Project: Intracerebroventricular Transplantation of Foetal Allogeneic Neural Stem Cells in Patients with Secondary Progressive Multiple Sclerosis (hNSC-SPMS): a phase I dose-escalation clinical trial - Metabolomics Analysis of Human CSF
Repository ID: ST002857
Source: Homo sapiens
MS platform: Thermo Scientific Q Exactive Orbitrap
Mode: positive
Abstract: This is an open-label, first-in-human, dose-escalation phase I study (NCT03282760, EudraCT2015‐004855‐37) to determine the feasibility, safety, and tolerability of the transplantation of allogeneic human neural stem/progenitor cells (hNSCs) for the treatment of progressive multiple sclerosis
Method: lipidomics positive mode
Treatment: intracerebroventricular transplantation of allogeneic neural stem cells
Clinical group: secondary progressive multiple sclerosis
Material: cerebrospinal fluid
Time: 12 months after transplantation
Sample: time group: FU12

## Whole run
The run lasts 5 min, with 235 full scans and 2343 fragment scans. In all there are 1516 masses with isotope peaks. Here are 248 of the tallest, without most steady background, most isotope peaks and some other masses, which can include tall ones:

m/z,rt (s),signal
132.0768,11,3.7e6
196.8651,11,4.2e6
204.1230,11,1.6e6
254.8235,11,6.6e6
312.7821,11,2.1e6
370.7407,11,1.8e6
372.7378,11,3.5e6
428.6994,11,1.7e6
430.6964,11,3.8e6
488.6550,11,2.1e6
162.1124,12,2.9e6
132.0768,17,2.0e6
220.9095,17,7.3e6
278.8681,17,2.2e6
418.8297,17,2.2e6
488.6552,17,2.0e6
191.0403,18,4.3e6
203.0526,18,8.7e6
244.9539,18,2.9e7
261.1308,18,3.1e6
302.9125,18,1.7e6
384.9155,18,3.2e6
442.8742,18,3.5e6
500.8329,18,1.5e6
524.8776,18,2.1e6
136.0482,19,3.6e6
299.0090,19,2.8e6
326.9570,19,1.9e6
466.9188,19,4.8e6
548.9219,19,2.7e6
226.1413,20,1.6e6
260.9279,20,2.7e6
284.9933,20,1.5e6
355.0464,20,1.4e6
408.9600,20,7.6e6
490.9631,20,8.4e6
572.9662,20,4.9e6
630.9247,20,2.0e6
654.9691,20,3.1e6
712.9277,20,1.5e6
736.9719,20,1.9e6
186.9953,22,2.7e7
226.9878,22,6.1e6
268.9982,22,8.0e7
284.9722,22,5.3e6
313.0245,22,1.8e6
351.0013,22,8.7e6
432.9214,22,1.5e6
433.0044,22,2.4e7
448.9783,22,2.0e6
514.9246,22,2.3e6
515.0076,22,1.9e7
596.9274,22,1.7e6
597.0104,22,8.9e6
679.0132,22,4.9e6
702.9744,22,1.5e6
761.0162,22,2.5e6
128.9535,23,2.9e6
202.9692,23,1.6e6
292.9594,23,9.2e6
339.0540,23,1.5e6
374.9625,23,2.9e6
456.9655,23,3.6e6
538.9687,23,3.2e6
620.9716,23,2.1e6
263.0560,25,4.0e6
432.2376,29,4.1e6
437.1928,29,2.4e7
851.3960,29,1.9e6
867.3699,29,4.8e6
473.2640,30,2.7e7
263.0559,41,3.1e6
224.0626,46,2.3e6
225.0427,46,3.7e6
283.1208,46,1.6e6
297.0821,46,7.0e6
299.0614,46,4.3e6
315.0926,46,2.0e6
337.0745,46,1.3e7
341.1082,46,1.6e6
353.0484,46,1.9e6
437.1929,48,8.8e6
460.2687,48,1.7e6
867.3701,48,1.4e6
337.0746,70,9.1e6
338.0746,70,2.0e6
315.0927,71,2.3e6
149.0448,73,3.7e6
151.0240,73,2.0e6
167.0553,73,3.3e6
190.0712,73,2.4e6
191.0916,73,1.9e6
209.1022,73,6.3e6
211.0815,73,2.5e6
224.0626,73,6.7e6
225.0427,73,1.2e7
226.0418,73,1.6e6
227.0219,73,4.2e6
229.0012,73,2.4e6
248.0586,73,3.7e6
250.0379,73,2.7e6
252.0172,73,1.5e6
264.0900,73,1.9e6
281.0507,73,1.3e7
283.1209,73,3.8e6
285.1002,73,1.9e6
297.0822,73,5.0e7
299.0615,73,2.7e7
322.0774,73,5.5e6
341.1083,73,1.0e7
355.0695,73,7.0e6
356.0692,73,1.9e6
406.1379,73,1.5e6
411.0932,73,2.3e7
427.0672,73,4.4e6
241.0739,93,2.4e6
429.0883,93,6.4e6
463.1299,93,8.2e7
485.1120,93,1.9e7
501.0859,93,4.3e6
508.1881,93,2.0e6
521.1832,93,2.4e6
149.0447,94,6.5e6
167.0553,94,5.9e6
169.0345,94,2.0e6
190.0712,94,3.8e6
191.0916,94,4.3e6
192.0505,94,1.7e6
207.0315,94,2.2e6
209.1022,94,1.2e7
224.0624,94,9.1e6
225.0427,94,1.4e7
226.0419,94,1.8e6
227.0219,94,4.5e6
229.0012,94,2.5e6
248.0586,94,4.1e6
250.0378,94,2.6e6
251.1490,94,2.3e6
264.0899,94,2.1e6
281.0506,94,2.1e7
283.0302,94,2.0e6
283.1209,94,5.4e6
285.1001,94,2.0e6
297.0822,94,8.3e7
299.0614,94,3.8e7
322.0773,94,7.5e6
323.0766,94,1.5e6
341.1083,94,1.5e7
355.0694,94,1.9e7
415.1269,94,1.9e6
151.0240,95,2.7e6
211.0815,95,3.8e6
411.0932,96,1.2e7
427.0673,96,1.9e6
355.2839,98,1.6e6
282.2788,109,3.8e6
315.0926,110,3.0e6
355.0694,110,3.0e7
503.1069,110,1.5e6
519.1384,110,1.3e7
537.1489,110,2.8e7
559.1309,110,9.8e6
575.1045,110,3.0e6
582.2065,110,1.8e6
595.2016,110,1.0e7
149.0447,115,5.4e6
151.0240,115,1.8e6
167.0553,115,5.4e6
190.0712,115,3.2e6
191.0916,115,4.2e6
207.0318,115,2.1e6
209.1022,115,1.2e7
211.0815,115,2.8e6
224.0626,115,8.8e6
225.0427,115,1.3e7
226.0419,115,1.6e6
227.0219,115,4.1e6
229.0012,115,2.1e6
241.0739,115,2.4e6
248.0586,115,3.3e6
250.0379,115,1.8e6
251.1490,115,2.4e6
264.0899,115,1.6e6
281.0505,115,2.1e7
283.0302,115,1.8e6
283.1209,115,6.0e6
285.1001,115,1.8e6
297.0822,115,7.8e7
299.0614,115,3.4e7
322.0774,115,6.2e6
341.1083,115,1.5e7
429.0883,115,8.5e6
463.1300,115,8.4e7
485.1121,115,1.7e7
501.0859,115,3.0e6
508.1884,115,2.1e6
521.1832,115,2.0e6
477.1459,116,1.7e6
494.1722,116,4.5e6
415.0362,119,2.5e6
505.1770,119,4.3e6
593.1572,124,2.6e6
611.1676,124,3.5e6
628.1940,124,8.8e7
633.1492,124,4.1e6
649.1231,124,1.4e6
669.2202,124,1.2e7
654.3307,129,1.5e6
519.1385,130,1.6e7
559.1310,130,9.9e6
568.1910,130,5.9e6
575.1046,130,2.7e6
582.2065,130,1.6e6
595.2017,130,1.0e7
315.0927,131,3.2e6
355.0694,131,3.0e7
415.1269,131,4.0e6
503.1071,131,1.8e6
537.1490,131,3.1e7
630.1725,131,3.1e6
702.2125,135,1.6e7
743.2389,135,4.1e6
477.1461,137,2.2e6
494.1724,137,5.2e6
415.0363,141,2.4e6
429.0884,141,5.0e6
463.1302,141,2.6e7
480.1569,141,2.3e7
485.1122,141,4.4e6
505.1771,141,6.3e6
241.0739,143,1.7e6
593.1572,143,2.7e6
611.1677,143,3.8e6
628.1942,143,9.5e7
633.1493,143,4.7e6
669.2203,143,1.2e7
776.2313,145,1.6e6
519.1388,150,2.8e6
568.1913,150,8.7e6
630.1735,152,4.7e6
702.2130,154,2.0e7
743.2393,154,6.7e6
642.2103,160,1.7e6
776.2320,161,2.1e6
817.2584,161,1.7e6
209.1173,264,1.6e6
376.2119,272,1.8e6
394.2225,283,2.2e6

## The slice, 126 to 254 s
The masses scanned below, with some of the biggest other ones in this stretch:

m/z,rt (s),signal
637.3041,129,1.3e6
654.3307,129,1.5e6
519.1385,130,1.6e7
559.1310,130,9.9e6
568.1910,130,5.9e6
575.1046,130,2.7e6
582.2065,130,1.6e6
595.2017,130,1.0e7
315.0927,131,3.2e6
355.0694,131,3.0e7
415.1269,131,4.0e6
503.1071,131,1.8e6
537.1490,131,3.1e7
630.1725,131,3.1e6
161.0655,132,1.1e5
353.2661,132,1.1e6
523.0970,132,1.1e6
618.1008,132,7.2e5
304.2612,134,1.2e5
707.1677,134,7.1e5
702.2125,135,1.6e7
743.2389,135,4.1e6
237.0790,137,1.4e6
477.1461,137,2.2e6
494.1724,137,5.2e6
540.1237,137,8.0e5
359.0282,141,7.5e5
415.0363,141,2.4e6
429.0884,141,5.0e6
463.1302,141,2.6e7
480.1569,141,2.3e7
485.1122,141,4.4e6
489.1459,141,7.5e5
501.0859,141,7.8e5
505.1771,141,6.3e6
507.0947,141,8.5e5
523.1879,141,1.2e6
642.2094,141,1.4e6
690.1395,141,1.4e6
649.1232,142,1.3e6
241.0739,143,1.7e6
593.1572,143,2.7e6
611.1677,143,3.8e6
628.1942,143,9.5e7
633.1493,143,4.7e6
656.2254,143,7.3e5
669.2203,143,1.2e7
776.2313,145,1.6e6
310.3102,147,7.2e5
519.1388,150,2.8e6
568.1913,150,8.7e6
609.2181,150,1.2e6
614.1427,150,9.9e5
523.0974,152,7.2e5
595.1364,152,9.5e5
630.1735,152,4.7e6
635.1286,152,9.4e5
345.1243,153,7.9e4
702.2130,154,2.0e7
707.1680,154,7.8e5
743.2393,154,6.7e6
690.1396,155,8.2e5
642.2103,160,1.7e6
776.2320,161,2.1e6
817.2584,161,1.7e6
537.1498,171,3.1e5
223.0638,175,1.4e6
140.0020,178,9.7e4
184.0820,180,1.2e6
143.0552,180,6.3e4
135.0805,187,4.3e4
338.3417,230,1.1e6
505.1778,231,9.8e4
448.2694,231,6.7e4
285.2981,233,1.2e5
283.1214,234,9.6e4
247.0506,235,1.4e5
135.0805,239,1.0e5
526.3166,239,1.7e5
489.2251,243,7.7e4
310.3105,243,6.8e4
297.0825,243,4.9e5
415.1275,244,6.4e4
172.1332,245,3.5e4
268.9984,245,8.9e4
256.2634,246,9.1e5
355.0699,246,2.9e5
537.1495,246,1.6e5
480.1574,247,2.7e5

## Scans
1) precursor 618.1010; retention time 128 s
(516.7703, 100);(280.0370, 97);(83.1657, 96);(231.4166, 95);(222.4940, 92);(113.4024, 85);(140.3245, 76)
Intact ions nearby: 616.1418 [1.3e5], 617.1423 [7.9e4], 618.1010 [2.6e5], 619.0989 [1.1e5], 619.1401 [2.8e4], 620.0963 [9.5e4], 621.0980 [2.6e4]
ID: Likely inorganic or metal-containing ion. A better scan would help confirm this. Estimated probability 0.78.

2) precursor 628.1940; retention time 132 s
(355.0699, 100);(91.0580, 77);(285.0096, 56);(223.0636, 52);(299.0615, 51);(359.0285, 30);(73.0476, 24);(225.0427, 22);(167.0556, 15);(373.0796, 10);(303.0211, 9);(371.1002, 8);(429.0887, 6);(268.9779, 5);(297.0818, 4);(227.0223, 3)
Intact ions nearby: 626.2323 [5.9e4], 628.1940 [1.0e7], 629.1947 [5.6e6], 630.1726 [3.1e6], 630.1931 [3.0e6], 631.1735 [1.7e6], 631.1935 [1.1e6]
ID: Likely siloxane background ion. Estimated probability 0.95.

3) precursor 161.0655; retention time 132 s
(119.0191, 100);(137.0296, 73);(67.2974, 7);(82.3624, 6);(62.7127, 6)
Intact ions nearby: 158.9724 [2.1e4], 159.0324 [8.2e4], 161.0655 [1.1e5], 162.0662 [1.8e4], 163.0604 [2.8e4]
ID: Probably not a sample metabolite as such: magnesium adduct ion, MgC5H13O4+. Estimated probability 0.81.

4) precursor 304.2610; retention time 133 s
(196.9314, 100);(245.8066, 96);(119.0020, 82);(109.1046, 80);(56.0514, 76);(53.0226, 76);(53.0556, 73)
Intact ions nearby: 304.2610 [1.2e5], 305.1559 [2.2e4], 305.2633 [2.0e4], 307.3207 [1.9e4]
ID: Composition C18H35NNaO+; not identified further. Another ion of the same compound would help confirm this. Much of the strong signal is not assigned to this ion.

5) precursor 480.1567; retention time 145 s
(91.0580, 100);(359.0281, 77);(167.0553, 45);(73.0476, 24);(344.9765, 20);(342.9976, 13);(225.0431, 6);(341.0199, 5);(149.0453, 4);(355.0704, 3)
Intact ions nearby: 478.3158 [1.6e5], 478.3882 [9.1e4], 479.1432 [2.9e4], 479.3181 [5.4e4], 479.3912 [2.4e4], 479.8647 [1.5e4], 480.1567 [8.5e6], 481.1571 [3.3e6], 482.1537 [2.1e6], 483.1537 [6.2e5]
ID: Likely siloxane background ion. Estimated probability 0.95.

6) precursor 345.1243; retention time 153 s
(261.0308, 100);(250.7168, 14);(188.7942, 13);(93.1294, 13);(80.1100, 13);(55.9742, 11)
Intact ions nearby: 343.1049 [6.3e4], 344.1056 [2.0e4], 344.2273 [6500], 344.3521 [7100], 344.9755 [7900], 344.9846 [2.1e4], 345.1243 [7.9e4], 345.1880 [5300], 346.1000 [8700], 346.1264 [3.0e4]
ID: Formula candidates: C21H17N2O3+, score 0.11. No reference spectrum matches.

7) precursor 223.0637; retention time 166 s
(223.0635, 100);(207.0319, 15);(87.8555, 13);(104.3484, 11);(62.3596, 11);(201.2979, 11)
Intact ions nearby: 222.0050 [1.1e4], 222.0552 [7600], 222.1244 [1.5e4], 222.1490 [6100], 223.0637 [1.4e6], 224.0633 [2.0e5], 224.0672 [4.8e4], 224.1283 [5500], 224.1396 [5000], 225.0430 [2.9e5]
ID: Best ion formula, uncertain: C9H19S3+. A better scan would help confirm this.

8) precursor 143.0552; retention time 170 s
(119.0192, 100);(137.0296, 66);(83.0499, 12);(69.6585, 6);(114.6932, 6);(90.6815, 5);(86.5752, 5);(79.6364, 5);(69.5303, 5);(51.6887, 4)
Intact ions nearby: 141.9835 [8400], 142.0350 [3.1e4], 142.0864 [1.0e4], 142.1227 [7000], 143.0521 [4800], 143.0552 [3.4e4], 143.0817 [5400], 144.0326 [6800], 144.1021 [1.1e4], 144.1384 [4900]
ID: Probably not a sample metabolite as such: magnesium adduct ion, MgC5H11O3+. Estimated probability 0.75.

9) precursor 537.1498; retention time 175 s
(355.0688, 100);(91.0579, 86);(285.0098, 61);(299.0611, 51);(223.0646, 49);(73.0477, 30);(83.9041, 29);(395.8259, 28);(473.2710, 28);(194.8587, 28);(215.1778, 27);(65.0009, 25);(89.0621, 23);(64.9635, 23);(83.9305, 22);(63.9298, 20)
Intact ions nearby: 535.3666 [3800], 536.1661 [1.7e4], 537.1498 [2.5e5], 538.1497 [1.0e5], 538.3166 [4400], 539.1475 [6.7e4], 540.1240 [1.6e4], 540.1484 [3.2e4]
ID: Likely siloxane background ion. Estimated probability 0.95.

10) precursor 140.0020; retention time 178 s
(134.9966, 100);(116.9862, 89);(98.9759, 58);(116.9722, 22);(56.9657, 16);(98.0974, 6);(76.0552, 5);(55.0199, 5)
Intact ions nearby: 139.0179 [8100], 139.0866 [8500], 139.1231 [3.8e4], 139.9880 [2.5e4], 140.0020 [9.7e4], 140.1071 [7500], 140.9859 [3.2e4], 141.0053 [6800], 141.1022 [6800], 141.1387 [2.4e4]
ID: Likely inorganic or metal-containing ion. Estimated probability 0.80.

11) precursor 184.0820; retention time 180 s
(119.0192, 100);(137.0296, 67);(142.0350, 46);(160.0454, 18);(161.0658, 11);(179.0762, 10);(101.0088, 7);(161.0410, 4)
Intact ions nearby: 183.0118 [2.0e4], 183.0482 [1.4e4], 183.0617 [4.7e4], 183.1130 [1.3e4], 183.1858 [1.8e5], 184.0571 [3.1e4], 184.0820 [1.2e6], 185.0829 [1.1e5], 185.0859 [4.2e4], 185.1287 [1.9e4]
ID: Probably not a sample metabolite as such: magnesium adduct ion, MgC7H14NO3+. Estimated probability 0.67.

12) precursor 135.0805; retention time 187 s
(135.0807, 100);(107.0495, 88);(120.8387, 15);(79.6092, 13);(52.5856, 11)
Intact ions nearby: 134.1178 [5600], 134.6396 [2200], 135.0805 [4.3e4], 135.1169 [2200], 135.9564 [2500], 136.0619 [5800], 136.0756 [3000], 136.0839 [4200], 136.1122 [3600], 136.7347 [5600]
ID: Composition C9H11O+; not identified further. A better scan would help confirm this. Estimated probability 0.98.
Candidates for C9H10O [M+H]+, with the chance of each:
  Chavicol, C=CCc1ccc(O)cc1 (12%)
  3-methyl-2-oxabicyclo[3.3.1]nona-1(8),5(9),6-triene, CC1Cc2cccc(c2)O1 (5%)
  2-allylphenol, C=CCc1ccccc1O (4%)
  not listed (79%)
Annotated peaks:
  m/z 135.0807 C9H11O+ precursor
  m/z 107.0495 C7H7O+

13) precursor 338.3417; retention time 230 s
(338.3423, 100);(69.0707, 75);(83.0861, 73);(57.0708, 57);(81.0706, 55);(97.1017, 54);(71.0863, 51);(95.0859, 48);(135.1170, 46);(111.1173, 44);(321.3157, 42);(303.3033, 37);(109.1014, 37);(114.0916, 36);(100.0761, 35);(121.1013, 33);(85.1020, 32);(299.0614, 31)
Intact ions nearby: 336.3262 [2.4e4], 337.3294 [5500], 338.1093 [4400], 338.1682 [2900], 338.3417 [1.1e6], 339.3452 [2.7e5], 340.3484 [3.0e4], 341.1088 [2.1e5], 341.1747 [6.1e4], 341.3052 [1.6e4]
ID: Tentatively the lipid FA 22:1 amide (C22H43NO, [M+H]+). Estimated probability 0.56.
Annotated peaks:
  m/z 338.3423 C22H44NO+ precursor
  m/z 321.3157 C22H41O+
  m/z 135.1170 C10H15+
  m/z 121.1013 C9H13+
  m/z 114.0916 C6H12NO+
  m/z 111.1173 C8H15+
  m/z 109.1014 C8H13+
  m/z 100.0761 C5H10NO+
  m/z 97.1017 C7H13+
  m/z 95.0859 C7H11+
  m/z 85.1020 C6H13+
  m/z 83.0861 C6H11+
  m/z 81.0706 C6H9+
  m/z 71.0863 C5H11+
  m/z 69.0707 C5H9+
  m/z 57.0708 C4H9+

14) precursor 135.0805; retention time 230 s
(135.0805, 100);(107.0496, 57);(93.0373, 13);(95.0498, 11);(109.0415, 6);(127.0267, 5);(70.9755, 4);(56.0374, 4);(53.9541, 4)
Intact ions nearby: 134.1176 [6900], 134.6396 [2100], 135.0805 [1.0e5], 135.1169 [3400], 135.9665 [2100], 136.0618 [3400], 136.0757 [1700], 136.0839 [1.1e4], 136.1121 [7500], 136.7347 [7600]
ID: Composition C9H11O+; not identified further. A better scan would help confirm this. Estimated probability 0.98.
Annotated peaks:
  m/z 135.0805 C9H11O+ precursor
  m/z 107.0496 C7H7O+
  m/z 95.0498 C6H7O+

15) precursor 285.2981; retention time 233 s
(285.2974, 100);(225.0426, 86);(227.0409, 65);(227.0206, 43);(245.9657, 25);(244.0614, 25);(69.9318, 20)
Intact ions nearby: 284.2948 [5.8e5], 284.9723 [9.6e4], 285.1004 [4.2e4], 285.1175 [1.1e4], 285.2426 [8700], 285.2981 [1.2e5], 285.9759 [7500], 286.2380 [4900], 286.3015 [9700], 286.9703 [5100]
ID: Likely siloxane background ion. Estimated probability 0.95. The spectrum may be mixed.

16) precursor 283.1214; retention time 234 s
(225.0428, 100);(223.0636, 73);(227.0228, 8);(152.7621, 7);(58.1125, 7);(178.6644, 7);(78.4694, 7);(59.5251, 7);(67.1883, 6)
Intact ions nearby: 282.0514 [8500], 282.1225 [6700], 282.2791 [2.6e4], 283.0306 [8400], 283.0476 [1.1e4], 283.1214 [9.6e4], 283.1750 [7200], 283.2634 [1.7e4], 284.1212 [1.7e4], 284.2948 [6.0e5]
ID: Likely siloxane background ion. Estimated probability 0.95.

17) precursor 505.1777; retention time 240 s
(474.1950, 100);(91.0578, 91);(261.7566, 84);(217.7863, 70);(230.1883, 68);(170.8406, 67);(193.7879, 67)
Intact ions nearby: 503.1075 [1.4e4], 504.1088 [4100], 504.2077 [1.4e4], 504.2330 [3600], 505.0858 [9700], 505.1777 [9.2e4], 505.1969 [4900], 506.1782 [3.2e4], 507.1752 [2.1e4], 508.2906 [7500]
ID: Likely siloxane background ion. A better scan would help confirm this. Estimated probability 0.93.

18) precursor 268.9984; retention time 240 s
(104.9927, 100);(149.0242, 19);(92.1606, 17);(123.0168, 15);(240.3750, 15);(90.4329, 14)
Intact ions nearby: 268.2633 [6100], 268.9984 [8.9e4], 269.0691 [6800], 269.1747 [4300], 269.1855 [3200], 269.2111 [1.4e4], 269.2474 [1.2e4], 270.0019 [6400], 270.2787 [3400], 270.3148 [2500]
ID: Probably not a sample metabolite as such: salt cluster ion, C6H9O6Na4+. A better scan would help confirm this. Estimated probability 0.95.

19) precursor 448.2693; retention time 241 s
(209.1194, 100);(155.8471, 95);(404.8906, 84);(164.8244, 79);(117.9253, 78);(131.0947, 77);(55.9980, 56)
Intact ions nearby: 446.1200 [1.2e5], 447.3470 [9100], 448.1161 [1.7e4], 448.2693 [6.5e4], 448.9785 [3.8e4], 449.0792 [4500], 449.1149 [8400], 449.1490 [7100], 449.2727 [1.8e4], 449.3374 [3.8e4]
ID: Best ion formula, uncertain: C25H38NO6+. Much of the strong signal is not assigned to this ion.

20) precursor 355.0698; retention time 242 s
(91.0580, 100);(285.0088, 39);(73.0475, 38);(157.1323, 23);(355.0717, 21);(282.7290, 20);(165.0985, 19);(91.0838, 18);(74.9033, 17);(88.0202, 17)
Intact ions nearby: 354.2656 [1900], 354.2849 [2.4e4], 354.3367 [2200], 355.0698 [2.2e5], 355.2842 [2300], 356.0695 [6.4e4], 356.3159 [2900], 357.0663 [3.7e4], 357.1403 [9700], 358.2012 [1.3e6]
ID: Likely siloxane background ion. Estimated probability 0.95.

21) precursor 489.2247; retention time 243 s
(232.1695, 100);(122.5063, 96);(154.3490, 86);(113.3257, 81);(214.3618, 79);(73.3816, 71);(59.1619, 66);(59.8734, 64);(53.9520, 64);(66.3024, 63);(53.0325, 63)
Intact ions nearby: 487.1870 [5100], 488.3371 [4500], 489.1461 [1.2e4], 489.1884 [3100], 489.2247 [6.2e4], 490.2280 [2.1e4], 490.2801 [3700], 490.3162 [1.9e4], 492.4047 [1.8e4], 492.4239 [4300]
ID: Composition C28H34NaO6+; not identified further. Another ion of the same compound would help confirm this. Much of the strong signal is not assigned to this ion.

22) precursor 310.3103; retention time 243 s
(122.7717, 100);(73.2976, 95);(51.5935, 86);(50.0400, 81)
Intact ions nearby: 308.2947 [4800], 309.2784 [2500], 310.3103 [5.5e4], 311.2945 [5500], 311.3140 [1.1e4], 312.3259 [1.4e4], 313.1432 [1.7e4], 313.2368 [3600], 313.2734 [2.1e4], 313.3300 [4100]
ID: Best ion formula, uncertain: C20H40NO+. A better scan would help confirm this. Much of the strong signal is not assigned to this ion.

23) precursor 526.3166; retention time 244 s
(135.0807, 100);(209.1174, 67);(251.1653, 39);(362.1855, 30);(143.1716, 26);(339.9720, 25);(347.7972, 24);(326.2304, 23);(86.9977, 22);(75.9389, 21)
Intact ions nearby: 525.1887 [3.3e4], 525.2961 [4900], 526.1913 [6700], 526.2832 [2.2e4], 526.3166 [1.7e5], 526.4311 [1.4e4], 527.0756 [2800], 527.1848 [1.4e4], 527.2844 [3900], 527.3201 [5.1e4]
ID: C31H44NO6+; most likely C31H40O6 as [M+NH4]+. No structure assigned. Estimated probability 0.87. Class: Benzene and substituted derivatives. A better scan would help confirm this.
Candidates for C31H40O6 [M+NH4]+, with the chance of each:
  CC(C)OCC(O)COc1ccc(C(C)(C)c2ccc(OCC(O)COCc3ccccc3)cc2)cc1 (in silico) (17%)
  not listed (83%)
Annotated peaks:
  m/z 251.1653 C15H23O3+
  m/z 209.1174 C12H17O3+
  m/z 135.0807 C9H11O+

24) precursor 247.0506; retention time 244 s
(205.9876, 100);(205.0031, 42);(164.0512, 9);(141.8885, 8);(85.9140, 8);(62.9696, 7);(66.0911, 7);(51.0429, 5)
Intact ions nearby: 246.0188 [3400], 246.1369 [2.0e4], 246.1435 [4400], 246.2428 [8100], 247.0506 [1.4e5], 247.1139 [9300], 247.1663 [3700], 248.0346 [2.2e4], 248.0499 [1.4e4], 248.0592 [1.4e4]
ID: Likely inorganic or metal-containing ion. A better scan would help confirm this. Estimated probability 0.78.

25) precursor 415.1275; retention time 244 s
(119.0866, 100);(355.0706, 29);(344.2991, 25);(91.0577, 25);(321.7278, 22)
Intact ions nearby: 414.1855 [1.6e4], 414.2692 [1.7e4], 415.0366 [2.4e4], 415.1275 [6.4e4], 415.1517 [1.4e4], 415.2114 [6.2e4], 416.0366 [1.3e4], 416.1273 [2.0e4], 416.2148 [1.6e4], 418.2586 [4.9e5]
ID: Likely siloxane background ion. A better scan would help confirm this. Estimated probability 0.93. The spectrum may be mixed.

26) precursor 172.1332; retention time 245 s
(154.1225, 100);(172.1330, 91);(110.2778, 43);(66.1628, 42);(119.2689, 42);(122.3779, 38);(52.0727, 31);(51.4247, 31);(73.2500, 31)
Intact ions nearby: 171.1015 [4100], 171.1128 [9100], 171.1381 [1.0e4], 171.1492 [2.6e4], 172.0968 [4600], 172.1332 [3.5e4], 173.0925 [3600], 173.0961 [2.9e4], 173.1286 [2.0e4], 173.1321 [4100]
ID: Composition C9H18NO2+; not identified further. A better scan would help confirm this. Much of the strong signal is not assigned to this ion.

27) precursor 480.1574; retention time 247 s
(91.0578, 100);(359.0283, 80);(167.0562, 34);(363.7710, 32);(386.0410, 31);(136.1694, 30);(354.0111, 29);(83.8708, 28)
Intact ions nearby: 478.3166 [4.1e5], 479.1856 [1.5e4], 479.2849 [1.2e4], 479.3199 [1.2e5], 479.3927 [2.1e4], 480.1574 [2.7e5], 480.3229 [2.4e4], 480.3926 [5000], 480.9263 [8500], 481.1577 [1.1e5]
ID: Likely siloxane background ion. Estimated probability 0.95.

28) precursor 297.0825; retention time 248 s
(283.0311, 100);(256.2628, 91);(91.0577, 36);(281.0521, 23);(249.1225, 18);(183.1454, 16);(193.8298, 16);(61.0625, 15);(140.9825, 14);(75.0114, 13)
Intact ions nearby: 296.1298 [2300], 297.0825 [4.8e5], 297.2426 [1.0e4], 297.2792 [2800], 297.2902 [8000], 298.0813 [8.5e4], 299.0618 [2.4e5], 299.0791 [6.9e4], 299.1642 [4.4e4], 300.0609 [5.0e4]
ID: Likely metal adduct ion. Estimated probability 0.76.

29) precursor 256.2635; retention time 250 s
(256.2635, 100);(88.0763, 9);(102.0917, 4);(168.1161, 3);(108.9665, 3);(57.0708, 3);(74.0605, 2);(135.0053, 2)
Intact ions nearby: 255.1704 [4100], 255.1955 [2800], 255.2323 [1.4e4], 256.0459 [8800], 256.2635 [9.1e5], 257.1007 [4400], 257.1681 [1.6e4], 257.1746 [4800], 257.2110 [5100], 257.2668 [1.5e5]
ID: Tentatively Palmitamide, CCCCCCCCCCCCCCCC(N)=O or a related isomer (C16H33NO, [M+H]+). Estimated probability 0.61.
Annotated peaks:
  m/z 256.2635 C16H34NO+ precursor
  m/z 102.0917 C5H12NO+
  m/z 88.0763 C4H10NO+
  m/z 74.0605 C3H8NO+
  m/z 57.0708 C4H9+

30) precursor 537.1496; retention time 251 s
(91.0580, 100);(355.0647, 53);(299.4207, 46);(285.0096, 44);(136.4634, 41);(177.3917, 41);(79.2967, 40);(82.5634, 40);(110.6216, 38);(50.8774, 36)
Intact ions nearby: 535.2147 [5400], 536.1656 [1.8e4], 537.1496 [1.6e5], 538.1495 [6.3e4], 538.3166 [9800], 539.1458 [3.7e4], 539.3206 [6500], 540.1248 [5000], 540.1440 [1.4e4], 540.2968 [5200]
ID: Likely siloxane background ion. Estimated probability 0.95.

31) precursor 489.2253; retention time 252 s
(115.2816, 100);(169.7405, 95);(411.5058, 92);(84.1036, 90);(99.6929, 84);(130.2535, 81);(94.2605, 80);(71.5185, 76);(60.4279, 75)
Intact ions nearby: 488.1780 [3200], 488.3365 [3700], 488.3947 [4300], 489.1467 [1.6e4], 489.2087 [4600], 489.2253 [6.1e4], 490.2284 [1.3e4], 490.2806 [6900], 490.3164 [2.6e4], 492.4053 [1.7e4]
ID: Composition C28H34NaO6+; not identified further. Another ion of the same compound would help confirm this. Much of the strong signal is not assigned to this ion.

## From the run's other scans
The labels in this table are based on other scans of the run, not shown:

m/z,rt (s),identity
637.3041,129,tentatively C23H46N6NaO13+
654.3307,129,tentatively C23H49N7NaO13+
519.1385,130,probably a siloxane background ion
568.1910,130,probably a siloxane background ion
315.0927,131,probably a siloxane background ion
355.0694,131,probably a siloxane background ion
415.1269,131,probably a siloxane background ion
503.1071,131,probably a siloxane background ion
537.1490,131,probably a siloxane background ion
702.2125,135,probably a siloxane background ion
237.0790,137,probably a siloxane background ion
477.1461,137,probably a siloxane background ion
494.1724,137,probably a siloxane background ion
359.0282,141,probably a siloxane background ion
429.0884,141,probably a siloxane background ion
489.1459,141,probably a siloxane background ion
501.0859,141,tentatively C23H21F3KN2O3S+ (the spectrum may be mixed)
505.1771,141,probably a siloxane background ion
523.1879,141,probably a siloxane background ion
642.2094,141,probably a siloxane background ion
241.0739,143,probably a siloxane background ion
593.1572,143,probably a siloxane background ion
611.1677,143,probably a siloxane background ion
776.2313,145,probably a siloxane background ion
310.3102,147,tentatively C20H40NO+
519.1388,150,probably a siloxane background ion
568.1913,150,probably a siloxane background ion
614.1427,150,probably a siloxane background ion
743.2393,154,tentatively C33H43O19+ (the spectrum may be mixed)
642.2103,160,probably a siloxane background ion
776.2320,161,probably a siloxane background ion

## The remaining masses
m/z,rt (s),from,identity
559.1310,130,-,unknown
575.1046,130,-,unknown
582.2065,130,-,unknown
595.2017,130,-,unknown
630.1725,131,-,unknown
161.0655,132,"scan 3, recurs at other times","probably a magnesium adduct ion (perhaps background, or a peak's tail)"
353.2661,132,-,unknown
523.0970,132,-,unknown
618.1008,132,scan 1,probably an inorganic or metal-containing ion
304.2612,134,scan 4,probably C18H35NNaO+ (the spectrum may be mixed)
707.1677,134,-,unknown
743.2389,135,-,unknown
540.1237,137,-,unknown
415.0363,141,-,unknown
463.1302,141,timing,probably [M+H]+ of the molecule that gives 501.0859 (tentatively C23H21F3N2O3S)
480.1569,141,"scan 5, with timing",probably [M+NH4]+ of the molecule that gives 501.0859 (tentatively C23H21F3N2O3S)
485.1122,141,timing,probably [M+Na]+ of the molecule that gives 501.0859 (tentatively C23H21F3N2O3S)
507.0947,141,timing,probably [M+2Na-H]+ of the molecule that gives 501.0859 (tentatively C23H21F3N2O3S)
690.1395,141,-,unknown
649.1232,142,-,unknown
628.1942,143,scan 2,probably a siloxane background ion
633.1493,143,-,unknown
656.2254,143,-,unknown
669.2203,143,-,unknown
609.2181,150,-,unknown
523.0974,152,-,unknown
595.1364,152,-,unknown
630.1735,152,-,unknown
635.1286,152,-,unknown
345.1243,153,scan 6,unknown
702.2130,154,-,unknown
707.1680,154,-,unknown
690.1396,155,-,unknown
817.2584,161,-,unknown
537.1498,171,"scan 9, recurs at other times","probably a siloxane background ion (perhaps background, or a peak's tail)"
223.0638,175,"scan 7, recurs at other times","tentatively C9H19S3+ (perhaps background, or a peak's tail)"
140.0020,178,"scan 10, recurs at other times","probably an inorganic or metal-containing ion (perhaps background, or a peak's tail)"
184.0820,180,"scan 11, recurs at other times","probably a magnesium adduct ion (perhaps background, or a peak's tail)"
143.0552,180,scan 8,probably a magnesium adduct ion
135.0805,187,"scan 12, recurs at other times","probably C9H11O+ (perhaps background, or a peak's tail)"
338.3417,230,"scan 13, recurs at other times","tentatively FA 22:1 amide, C22H43NO [M+H]+, usually a lab contaminant (perhaps background, or a peak's tail)"
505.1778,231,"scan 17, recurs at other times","probably a siloxane background ion (perhaps background, or a peak's tail)"
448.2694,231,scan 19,tentatively C25H38NO6+ (the spectrum may be mixed)
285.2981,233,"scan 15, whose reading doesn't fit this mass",unknown
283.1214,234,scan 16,probably a siloxane background ion
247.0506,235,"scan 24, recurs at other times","probably an inorganic or metal-containing ion (perhaps background, or a peak's tail)"
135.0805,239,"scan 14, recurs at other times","probably C9H11O+ (perhaps background, or a peak's tail)"
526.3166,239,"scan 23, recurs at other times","probably C31H40O6 [M+NH4]+ (perhaps background, or a peak's tail)"
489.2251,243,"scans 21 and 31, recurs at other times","probably C28H34NaO6+ (the spectrum may be mixed) (perhaps background, or a peak's tail)"
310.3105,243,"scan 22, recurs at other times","tentatively C20H40NO+ (the spectrum may be mixed) (perhaps background, or a peak's tail)"
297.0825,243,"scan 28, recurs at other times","probably a metal adduct ion (perhaps background, or a peak's tail)"
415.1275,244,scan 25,probably a siloxane background ion
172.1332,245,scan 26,probably C9H18NO2+ (the spectrum may be mixed)
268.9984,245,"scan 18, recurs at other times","probably a salt cluster ion (perhaps background, or a peak's tail)"
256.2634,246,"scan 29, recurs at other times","tentatively Palmitamide or an isomer, C16H33NO [M+H]+, usually a lab contaminant (perhaps background, or a peak's tail)"
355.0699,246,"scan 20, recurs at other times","probably a siloxane background ion (perhaps background, or a peak's tail)"
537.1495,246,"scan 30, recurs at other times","probably a siloxane background ion (perhaps background, or a peak's tail)"
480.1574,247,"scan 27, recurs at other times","probably a siloxane background ion (perhaps background, or a peak's tail)"

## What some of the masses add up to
- At 141 s, 5 masses probably come from one molecule, C23H21F3N2O3S: 501.0859 [M+K]+, 463.1302 [M+H]+, 485.1122 [M+Na]+, 480.1569 [M+NH4]+ and 507.0947 [M+2Na-H]+.